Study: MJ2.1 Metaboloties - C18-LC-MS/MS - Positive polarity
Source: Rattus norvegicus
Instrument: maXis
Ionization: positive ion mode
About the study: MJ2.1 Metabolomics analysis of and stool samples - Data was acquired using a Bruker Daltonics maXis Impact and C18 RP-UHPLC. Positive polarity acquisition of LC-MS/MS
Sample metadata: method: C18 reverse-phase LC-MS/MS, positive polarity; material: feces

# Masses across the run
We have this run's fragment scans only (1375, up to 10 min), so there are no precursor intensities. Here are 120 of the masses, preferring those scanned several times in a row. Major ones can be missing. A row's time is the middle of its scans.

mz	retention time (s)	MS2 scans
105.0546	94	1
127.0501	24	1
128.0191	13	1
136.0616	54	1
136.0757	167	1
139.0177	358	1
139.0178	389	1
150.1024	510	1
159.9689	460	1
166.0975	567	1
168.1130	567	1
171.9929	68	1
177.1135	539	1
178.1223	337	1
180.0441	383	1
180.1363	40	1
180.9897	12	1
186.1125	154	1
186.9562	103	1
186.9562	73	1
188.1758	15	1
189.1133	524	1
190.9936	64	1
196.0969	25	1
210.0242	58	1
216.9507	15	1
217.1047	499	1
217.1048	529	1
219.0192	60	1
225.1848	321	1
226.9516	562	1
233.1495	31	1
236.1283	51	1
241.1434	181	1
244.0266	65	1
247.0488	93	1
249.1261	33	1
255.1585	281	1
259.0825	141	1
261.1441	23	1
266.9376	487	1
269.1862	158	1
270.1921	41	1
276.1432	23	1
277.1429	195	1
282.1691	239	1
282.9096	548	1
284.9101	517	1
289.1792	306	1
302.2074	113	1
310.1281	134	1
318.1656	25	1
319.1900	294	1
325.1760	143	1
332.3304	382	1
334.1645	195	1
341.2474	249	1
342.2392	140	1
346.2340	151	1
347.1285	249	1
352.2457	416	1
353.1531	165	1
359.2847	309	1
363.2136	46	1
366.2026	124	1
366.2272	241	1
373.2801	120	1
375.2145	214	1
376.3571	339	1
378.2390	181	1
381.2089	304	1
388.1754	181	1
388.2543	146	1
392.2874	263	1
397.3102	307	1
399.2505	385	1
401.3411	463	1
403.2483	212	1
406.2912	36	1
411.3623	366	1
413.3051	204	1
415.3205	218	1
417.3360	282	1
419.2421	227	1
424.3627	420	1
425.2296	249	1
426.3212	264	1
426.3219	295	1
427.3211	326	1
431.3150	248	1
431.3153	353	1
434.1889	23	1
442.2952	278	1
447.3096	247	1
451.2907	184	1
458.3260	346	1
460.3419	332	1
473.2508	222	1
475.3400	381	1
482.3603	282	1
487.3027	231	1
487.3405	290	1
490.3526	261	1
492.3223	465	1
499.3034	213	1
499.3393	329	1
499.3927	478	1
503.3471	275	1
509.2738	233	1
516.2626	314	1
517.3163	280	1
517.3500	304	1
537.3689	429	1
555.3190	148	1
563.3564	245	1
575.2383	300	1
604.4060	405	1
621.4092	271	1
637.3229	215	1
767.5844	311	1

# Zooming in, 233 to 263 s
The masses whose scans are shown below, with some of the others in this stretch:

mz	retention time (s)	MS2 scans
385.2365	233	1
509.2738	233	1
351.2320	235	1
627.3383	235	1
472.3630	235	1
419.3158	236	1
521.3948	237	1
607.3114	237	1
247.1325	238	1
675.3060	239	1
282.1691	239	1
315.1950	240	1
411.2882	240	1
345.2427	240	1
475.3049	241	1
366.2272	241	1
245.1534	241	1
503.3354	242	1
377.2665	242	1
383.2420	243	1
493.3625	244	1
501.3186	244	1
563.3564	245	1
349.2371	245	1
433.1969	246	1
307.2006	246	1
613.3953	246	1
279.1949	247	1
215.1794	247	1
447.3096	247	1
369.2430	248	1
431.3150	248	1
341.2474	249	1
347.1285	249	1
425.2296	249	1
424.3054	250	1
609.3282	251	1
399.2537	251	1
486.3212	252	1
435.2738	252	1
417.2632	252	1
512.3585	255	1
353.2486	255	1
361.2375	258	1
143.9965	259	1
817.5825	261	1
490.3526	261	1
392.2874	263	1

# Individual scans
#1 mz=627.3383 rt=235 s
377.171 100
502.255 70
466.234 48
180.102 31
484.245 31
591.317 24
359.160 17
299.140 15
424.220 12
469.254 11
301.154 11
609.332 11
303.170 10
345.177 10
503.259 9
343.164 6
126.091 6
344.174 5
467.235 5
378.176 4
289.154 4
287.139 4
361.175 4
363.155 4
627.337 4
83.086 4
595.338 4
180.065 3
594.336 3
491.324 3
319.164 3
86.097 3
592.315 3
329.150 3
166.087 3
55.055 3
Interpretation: Ion C33H47N4O8+, likely [M+H]+ of C33H46N4O8; structure open. Likely class: Tetrapyrroles and derivatives.
Peaks:
627.337 C33H47N4O8+ (precursor)
591.317 C33H43N4O6+ (2 H2O lost)
502.255 C26H36N3O7+ (C7H11NO lost)
484.245 C26H34N3O6+ (C7H13NO2 lost)
469.254 C23H37N2O8+ (C10H10N2 lost)
466.234 C26H32N3O5+ (C7H15NO3 lost)
424.220 C21H32N2O7+•
377.171 C19H25N2O6+
361.175 C19H25N2O5+
359.160 C19H23N2O5+
345.177 C14H25N4O6+
343.164 C19H23N2O4+
303.170 C17H23N2O3+
301.154 C17H21N2O3+
299.140 C17H19N2O3+
289.154 C16H21N2O3+
287.139 C16H19N2O3+
180.102 C10H14NO2+
126.091 C7H12NO+

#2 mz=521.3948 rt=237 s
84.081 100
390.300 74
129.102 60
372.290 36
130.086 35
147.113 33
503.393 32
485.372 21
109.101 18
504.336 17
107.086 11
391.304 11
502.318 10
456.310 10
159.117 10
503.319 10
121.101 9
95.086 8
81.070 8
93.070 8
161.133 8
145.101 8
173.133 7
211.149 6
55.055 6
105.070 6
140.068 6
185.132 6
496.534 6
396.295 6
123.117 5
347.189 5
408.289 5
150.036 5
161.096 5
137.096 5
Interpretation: [M+H]+ of C30H52N2O5; probably Lys-CDCA, CC(CCC(=O)NC(CCCCN)C(=O)O)C1CCC2C3C(O)CC4CC(O)CCC4(C)C3CCC12C or a near isomer.
Peaks:
485.372 C30H49N2O3+ (2 H2O lost)
408.289 C27H38NO2+
390.300 C24H40NO3+ (C6H13NO2 lost)
372.290 C24H38NO2+ (C6H15NO3 lost)
185.132 C14H17+
173.133 C13H17+
161.133 C12H17+
161.096 C11H13O+
159.117 C12H15+
147.113 C6H15N2O2+
145.101 C11H13+
137.096 C9H13O+
130.086 C6H12NO2+
129.102 C6H13N2O+
123.117 C9H15+
121.101 C9H13+
109.101 C8H13+
107.086 C8H11+
105.070 C8H9+
95.086 C7H11+
93.070 C7H9+
84.081 C5H10N+
81.070 C6H9+
55.055 C4H7+

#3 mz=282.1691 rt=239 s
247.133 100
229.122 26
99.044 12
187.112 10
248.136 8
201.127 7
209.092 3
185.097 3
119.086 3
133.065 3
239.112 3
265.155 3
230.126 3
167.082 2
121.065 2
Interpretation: Ion C15H24NO4+, likely [M+NH4]+ of C15H20O4; structure open.
Peaks:
247.133 C15H19O3+ (H2O + NH3 lost)
229.122 C15H17O2+ (2 H2O + NH3 lost)
201.127 C14H17O+
187.112 C13H15O+
99.044 C5H7O2+ (C10H17NO2 lost)

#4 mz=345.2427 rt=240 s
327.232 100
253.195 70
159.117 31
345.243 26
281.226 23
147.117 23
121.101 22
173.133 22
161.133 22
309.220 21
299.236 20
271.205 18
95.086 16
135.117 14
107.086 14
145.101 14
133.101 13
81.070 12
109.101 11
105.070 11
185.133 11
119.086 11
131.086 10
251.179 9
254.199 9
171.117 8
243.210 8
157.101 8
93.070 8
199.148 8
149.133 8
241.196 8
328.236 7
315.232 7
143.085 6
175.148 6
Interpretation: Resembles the [M+H-H2O]+ spectrum of a known compound (CC1(C(=O)O)CCCC2(C)C1CCC13CC(CCC21)C1(CO)OC31, m/z 317.2111); the precursor differs by +C2H4. 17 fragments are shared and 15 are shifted. That gives C22H33O3+. The scaffold is a hypothesis.
Peaks:
345.243 C22H33O3+ (precursor)
327.232 C22H31O2+ (H2O lost)
315.232 C21H31O2+ (CH2O lost)
309.220 C22H29O+ (2 H2O lost)
299.236 C21H31O+ (CH2O2 lost)
281.226 C21H29+ (CH2O2 + H2O lost)
271.205 C19H27O+ (C3H6O2 lost)
253.195 C19H25+ (C3H8O3 lost)
243.210 C18H27+ (C4H6O3 lost)
241.196 C18H25+ (C4H8O3 lost)
199.148 C15H19+ (C7H14O3 lost)
185.133 C14H17+ (C8H16O3 lost)
175.148 C13H19+ (C9H14O3 lost)
173.133 C13H17+ (C9H16O3 lost)
171.117 C13H15+ (C9H18O3 lost)
161.133 C12H17+ (C10H16O3 lost)
159.117 C12H15+ (C10H18O3 lost)
157.101 C12H13+ (C10H20O3 lost)
149.133 C11H17+ (C11H16O3 lost)
147.117 C11H15+ (C11H18O3 lost)
145.101 C11H13+
143.085 C11H11+
135.117 C10H15+
133.101 C10H13+
131.086 C10H11+
121.101 C9H13+
119.086 C9H11+
109.101 C8H13+
107.086 C8H11+
105.070 C8H9+
95.086 C7H11+
93.070 C7H9+
81.070 C6H9+

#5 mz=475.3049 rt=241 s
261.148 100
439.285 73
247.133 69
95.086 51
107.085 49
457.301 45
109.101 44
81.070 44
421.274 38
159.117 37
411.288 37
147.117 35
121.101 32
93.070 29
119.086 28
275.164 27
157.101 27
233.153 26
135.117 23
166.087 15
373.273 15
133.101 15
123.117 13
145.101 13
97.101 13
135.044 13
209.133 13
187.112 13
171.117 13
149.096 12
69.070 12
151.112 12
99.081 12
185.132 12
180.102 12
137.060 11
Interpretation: Ion formula C28H43O6+; adduct and structure open.
Peaks:
439.285 C28H39O4+ (2 H2O lost)
421.274 C28H37O3+ (3 H2O lost)
411.288 C27H39O3+ (CH2O2 + H2O lost)
373.273 C24H37O3+ (C4H6O3 lost)
275.164 C17H23O3+
261.148 C16H21O3+
247.133 C15H19O3+
233.153 C15H21O2+
209.133 C16H17+
187.112 C13H15O+
185.132 C14H17+
171.117 C13H15+
159.117 C12H15+
157.101 C12H13+
151.112 C10H15O+
149.096 C10H13O+
147.117 C11H15+
145.101 C11H13+
137.060 C8H9O2+
135.117 C10H15+
135.044 C8H7O2+
133.101 C10H13+
123.117 C9H15+
121.101 C9H13+
119.086 C9H11+
109.101 C8H13+
107.085 C8H11+
99.081 C6H11O+
97.101 C7H13+
95.086 C7H11+
93.070 C7H9+
81.070 C6H9+
69.070 C5H9+

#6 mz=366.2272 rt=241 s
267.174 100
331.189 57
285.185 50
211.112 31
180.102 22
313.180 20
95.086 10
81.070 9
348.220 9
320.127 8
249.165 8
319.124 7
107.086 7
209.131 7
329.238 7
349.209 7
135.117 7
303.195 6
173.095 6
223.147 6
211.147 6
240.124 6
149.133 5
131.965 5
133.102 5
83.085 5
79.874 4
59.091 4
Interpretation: Ion formula C20H32NO5+; adduct and structure open. Likely class: Prenol lipids.
Peaks:
331.189 C20H27O4+ (H2O + NH3 lost)
313.180 C20H25O3+ (2 H2O + NH3 lost)
303.195 C19H27O3+ (CH5NO2 lost)
285.185 C19H25O2+
267.174 C19H23O+
249.165 C19H21+
240.124 C12H18NO4+ (C8H14O lost)
223.147 C17H19+
180.102 C10H14NO2+ (C10H18O3 lost)
173.095 C12H13O+ (C8H19NO4 lost)
149.133 C11H17+
135.117 C10H15+
133.102 C10H13+
107.086 C8H11+
95.086 C7H11+
83.085 C6H11+
81.070 C6H9+

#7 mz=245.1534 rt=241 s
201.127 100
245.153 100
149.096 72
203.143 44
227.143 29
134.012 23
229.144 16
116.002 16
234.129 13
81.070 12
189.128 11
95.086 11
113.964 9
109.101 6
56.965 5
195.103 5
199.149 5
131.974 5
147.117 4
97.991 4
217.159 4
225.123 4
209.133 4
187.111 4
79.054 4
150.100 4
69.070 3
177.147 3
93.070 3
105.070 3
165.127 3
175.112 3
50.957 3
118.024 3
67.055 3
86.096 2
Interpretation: Ion formula C16H21O2+; adduct and structure open.
Peaks:
245.153 C16H21O2+ (precursor)
227.143 C16H19O+ (H2O lost)
203.143 C14H19O+ (C2H2O lost)
201.127 C14H17O+ (C2H4O lost)
199.149 C15H19+ (CH2O2 lost)
189.128 C13H17O+ (C3H4O lost)
149.096 C10H13O+ (C6H8O lost)
147.117 C11H15+ (C5H6O2 lost)
109.101 C8H13+ (C8H8O2 lost)
95.086 C7H11+ (C9H10O2 lost)
81.070 C6H9+ (C10H12O2 lost)

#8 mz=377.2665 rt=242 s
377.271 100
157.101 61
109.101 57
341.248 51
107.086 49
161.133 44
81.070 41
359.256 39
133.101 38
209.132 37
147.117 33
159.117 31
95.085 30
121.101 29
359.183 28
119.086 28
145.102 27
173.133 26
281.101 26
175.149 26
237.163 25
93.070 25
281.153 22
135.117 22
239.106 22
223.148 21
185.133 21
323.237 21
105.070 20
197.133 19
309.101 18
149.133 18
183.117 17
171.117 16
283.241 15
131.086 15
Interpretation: Best ion formula, uncertain: C23H37O4+.
Peaks:
377.271 C23H37O4+ (precursor)
341.248 C23H33O2+ (2 H2O lost)
323.237 C23H31O+ (3 H2O lost)
283.241 C21H31+ (C2H6O4 lost)
197.133 C15H17+
185.133 C14H17+ (C9H20O4 lost)
183.117 C14H15+
175.149 C13H19+
173.133 C13H17+
171.117 C13H15+
161.133 C12H17+
159.117 C12H15+
157.101 C12H13+
149.133 C11H17+
147.117 C11H15+
145.102 C11H13+
135.117 C10H15+
133.101 C10H13+
131.086 C10H11+
121.101 C9H13+
119.086 C9H11+
109.101 C8H13+
107.086 C8H11+
105.070 C8H9+
95.085 C7H11+
93.070 C7H9+
81.070 C6H9+

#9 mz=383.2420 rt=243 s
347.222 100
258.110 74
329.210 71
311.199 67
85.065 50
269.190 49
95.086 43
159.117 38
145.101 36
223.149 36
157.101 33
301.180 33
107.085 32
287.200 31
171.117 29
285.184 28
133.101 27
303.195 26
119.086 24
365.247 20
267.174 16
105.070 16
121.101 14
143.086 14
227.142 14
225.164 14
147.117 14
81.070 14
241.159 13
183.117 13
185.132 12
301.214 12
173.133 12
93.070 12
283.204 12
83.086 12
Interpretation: Ion C21H35O6+, likely [M+H]+ of C21H34O6; structure open.
Peaks:
347.222 C21H31O4+ (2 H2O lost)
329.210 C21H29O3+ (3 H2O lost)
311.199 C21H27O2+
303.195 C19H27O3+
301.180 C19H25O3+
287.200 C19H27O2+
269.190 C19H25O+
267.174 C19H23O+
258.110 C12H18O6+•
185.132 C14H17+
183.117 C14H15+
173.133 C13H17+
171.117 C13H15+
159.117 C12H15+
157.101 C12H13+
147.117 C11H15+
145.101 C11H13+
143.086 C11H11+
133.101 C10H13+
121.101 C9H13+
119.086 C9H11+
107.085 C8H11+
105.070 C8H9+
95.086 C7H11+
93.070 C7H9+
85.065 C5H9O+
83.086 C6H11+
81.070 C6H9+

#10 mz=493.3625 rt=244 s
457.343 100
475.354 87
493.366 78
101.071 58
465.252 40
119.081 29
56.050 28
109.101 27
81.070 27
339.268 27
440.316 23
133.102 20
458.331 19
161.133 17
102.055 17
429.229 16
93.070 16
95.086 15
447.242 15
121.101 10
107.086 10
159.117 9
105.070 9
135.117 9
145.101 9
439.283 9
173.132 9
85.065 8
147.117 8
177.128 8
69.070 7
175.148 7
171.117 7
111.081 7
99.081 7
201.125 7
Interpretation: Ion C28H49N2O5+, likely [M+H]+ of C28H48N2O5; structure open. Likely class: Steroids and steroid derivatives.
Peaks:
493.366 C28H49N2O5+ (precursor)
475.354 C28H47N2O4+ (H2O lost)
457.343 C28H45N2O3+ (2 H2O lost)
440.316 C28H42NO3+ (2 H2O + NH3 lost)
177.128 C12H17O+
175.148 C13H19+
173.132 C13H17+
171.117 C13H15+
161.133 C12H17+
159.117 C12H15+
147.117 C11H15+
145.101 C11H13+
135.117 C10H15+
133.102 C10H13+
121.101 C9H13+
119.081 C4H11N2O2+
111.081 C7H11O+
109.101 C8H13+
107.086 C8H11+
105.070 C8H9+
102.055 C4H8NO2+
101.071 C4H9N2O+
99.081 C6H11O+
95.086 C7H11+
93.070 C7H9+
85.065 C5H9O+
81.070 C6H9+
69.070 C5H9+
56.050 C3H6N+

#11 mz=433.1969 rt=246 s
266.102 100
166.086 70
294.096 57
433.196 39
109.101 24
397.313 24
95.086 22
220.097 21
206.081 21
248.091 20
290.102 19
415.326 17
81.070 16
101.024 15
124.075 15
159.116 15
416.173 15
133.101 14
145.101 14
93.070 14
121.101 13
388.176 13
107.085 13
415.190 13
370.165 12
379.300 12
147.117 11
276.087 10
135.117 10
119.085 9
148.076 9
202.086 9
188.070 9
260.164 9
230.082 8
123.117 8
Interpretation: Ion formula C22H29N2O7+; adduct and structure open.
Peaks:
433.196 C22H29N2O7+ (precursor)
388.176 C21H26NO6+ (CH3NO lost)
370.165 C21H24NO5+ (CH5NO2 lost)
294.096 C14H16NO6+ (C8H13NO lost)
290.102 C15H16NO5+ (C7H13NO2 lost)
276.087 C14H14NO5+ (C8H15NO2 lost)
266.102 C13H16NO5+ (C9H13NO2 lost)
260.164 C16H22NO2+ (C6H7NO5 lost)
248.091 C13H14NO4+ (C9H15NO3 lost)
230.082 C13H12NO3+
220.097 C12H14NO3+
206.081 C11H12NO3+
202.086 C12H12NO2+
188.070 C11H10NO2+
166.086 C9H12NO2+
159.116 C12H15+
148.076 C9H10NO+
147.117 C11H15+
145.101 C11H13+
135.117 C10H15+
133.101 C10H13+
124.075 C7H10NO+
123.117 C9H15+
121.101 C9H13+
119.085 C9H11+
109.101 C8H13+
107.085 C8H11+
101.024 C4H5O3+
95.086 C7H11+
93.070 C7H9+
81.070 C6H9+

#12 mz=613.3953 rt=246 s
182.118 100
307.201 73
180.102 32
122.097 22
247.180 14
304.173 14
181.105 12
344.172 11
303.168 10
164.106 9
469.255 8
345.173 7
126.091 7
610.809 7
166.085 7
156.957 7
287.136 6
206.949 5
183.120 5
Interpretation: Ion formula C34H53N4O6+; adduct and structure open. This ion alone may not settle the call.
Peaks:
344.172 C19H24N2O4+•
307.201 C17H27N2O3+
247.180 C15H23N2O+
182.118 C10H16NO2+
180.102 C10H14NO2+
164.106 C10H14NO+
126.091 C7H12NO+
122.097 C8H12N+

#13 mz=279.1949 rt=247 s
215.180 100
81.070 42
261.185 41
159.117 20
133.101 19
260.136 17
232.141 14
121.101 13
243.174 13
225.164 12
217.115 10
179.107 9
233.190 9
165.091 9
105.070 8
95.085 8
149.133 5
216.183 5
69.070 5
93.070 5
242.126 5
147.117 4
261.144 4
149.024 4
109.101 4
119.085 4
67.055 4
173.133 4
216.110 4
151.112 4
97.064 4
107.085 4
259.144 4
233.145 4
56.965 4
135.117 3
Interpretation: Ion C17H27O3+, likely [M+H]+ of C17H26O3; structure open.
Peaks:
261.185 C17H25O2+ (H2O lost)
243.174 C17H23O+ (2 H2O lost)
233.190 C16H25O+ (CH2O2 lost)
225.164 C17H21+ (3 H2O lost)
215.180 C16H23+ (CH2O2 + H2O lost)
179.107 C11H15O2+ (C6H12O lost)
165.091 C10H13O2+ (C7H14O lost)
159.117 C12H15+ (C5H12O3 lost)
149.133 C11H17+ (C6H10O3 lost)
147.117 C11H15+ (C6H12O3 lost)
133.101 C10H13+ (C7H14O3 lost)
121.101 C9H13+ (C8H14O3 lost)
119.085 C9H11+ (C8H16O3 lost)
109.101 C8H13+ (C9H14O3 lost)
105.070 C8H9+ (C9H18O3 lost)
95.085 C7H11+ (C10H16O3 lost)
93.070 C7H9+ (C10H18O3 lost)
81.070 C6H9+ (C11H18O3 lost)
69.070 C5H9+
67.055 C5H7+

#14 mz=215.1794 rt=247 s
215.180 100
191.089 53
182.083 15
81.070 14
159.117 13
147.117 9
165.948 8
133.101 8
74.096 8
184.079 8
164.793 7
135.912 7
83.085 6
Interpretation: Best ion formula, uncertain: C16H23+. This spectrum alone may not be enough to confirm it.

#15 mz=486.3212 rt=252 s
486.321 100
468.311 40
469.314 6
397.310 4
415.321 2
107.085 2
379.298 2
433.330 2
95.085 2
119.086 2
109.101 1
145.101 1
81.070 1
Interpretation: Ion formula C29H44NO5+; adduct and structure open.
Peaks:
486.321 C29H44NO5+ (precursor)
468.311 C29H42NO4+ (H2O lost)
415.321 C27H43O3+ (C2HNO2 lost)
397.310 C27H41O2+ (C2H3NO3 lost)
379.298 C27H39O+ (C2H5NO4 lost)
107.085 C8H11+

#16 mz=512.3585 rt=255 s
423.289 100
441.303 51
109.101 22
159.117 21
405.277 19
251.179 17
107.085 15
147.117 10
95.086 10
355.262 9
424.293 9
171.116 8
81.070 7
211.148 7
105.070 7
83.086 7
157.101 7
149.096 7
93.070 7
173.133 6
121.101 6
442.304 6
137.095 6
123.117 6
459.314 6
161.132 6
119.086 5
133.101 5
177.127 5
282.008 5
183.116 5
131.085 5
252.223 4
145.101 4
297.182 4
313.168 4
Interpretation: Ion C28H50NO7+, likely [M+NH4]+ of C28H46O7; structure open. Likely class: Steroids and steroid derivatives.
Peaks:
423.289 C28H39O3+
251.179 C19H23+
211.148 C16H19+
183.116 C14H15+
177.127 C12H17O+
173.133 C13H17+
171.116 C13H15+
161.132 C12H17+
159.117 C12H15+
157.101 C12H13+
149.096 C10H13O+
147.117 C11H15+
145.101 C11H13+
137.095 C9H13O+
133.101 C10H13+
131.085 C10H11+
123.117 C9H15+
121.101 C9H13+
119.086 C9H11+
109.101 C8H13+
107.085 C8H11+
105.070 C8H9+
95.086 C7H11+
93.070 C7H9+
83.086 C6H11+
81.070 C6H9+

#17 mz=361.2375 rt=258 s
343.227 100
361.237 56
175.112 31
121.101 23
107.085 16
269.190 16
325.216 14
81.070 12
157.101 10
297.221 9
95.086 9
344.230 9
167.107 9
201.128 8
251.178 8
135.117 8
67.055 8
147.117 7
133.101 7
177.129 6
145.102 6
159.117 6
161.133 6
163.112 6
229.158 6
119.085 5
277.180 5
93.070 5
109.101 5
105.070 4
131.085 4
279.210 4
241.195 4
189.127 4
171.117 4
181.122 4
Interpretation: Ion formula C22H33O4+; adduct and structure open. Likely class: Steroids and steroid derivatives.
Peaks:
361.237 C22H33O4+ (precursor)
343.227 C22H31O3+ (H2O lost)
325.216 C22H29O2+ (2 H2O lost)
297.221 C21H29O+ (CH2O2 + H2O lost)
277.180 C17H25O3+ (C5H8O lost)
269.190 C19H25O+ (C3H8O3 lost)
251.178 C19H23+
229.158 C16H21O+ (C6H12O3 lost)
201.128 C14H17O+ (C8H16O3 lost)
175.112 C12H15O+ (C10H18O3 lost)
167.107 C10H15O2+ (C12H18O2 lost)
163.112 C11H15O+ (C11H18O3 lost)
161.133 C12H17+
159.117 C12H15+
157.101 C12H13+
147.117 C11H15+
145.102 C11H13+
135.117 C10H15+
133.101 C10H13+
131.085 C10H11+
121.101 C9H13+
119.085 C9H11+
109.101 C8H13+
107.085 C8H11+
105.070 C8H9+
95.086 C7H11+
93.070 C7H9+
81.070 C6H9+
67.055 C5H7+

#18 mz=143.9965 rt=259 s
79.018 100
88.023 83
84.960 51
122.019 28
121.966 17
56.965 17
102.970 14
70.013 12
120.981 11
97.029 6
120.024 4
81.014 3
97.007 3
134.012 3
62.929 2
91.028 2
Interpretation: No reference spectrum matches. Formula: undetermined. Fragments with one fitting formula: 97.029 C5H5O2+, 79.018 C5H3O+.

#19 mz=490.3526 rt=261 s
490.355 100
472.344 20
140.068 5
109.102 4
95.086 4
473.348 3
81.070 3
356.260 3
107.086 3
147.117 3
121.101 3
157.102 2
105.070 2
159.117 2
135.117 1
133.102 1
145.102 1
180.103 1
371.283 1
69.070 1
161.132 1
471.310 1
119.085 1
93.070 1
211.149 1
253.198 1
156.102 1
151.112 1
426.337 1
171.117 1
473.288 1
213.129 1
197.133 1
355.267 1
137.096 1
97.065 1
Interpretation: Ion formula C29H48NO5+; adduct and structure open.
Peaks:
490.355 C29H48NO5+ (precursor)
472.344 C29H46NO4+ (H2O lost)
426.337 C28H44NO2+ (CH2O2 + H2O lost)
211.149 C16H19+
180.103 C10H14NO2+
171.117 C13H15+
161.132 C12H17+
159.117 C12H15+
157.102 C12H13+
156.102 C8H14NO2+
151.112 C10H15O+
147.117 C11H15+
145.102 C11H13+
135.117 C10H15+
133.102 C10H13+
121.101 C9H13+
119.085 C9H11+
109.102 C8H13+
107.086 C8H11+
105.070 C8H9+
95.086 C7H11+
93.070 C7H9+
81.070 C6H9+
69.070 C5H9+

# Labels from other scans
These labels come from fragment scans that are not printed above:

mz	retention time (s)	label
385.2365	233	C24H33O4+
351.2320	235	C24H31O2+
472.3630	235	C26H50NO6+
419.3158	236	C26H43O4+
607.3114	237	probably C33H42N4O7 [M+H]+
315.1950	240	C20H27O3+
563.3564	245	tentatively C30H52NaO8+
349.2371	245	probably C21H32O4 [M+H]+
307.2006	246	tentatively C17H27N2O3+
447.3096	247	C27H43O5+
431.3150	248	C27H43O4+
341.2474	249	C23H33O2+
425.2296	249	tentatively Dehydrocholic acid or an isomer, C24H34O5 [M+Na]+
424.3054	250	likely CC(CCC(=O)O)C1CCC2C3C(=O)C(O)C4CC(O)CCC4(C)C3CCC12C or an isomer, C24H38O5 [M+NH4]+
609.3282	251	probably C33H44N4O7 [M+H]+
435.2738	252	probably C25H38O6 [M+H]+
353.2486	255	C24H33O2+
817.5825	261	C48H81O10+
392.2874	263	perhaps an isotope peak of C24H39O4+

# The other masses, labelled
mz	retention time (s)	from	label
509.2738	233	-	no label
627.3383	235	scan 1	probably C33H46N4O8 [M+H]+
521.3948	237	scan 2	likely Lys-CDCA or an isomer, C30H52N2O5 [M+H]+
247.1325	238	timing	probably [M+H-H2O]+ of the molecule that gives 282.1691 (C15H20O4)
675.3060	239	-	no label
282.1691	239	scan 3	probably C15H20O4 [M+NH4]+
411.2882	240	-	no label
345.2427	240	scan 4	C22H33O3+
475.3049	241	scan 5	C28H43O6+
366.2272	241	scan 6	C20H32NO5+
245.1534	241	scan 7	C16H21O2+
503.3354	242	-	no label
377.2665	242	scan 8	tentatively C23H37O4+
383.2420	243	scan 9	probably C21H34O6 [M+H]+
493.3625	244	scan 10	probably C28H48N2O5 [M+H]+
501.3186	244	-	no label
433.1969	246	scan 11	C22H29N2O7+
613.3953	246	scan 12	probably C34H53N4O6+
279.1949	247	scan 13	probably C17H26O3 [M+H]+
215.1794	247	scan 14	tentatively C16H23+
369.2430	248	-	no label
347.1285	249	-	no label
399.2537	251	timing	probably [M+H-2H2O]+ of the molecule that gives 435.2738 (C25H38O6)
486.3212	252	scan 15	C29H44NO5+
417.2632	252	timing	probably [M+H-H2O]+ of the molecule that gives 435.2738 (C25H38O6)
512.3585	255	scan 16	probably C28H46O7 [M+NH4]+
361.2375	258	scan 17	C22H33O4+
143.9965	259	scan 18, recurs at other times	no label (perhaps background, or a peak's tail)
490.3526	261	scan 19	C29H48NO5+

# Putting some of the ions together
- At 239 s, 2 masses probably come from one molecule, C15H20O4: 282.1691 [M+NH4]+ and 247.1325 [M+H-H2O]+.
- At 252 s, 3 masses probably come from one molecule, C25H38O6: 435.2738 [M+H]+, 417.2632 [M+H-H2O]+ and 399.2537 [M+H-2H2O]+.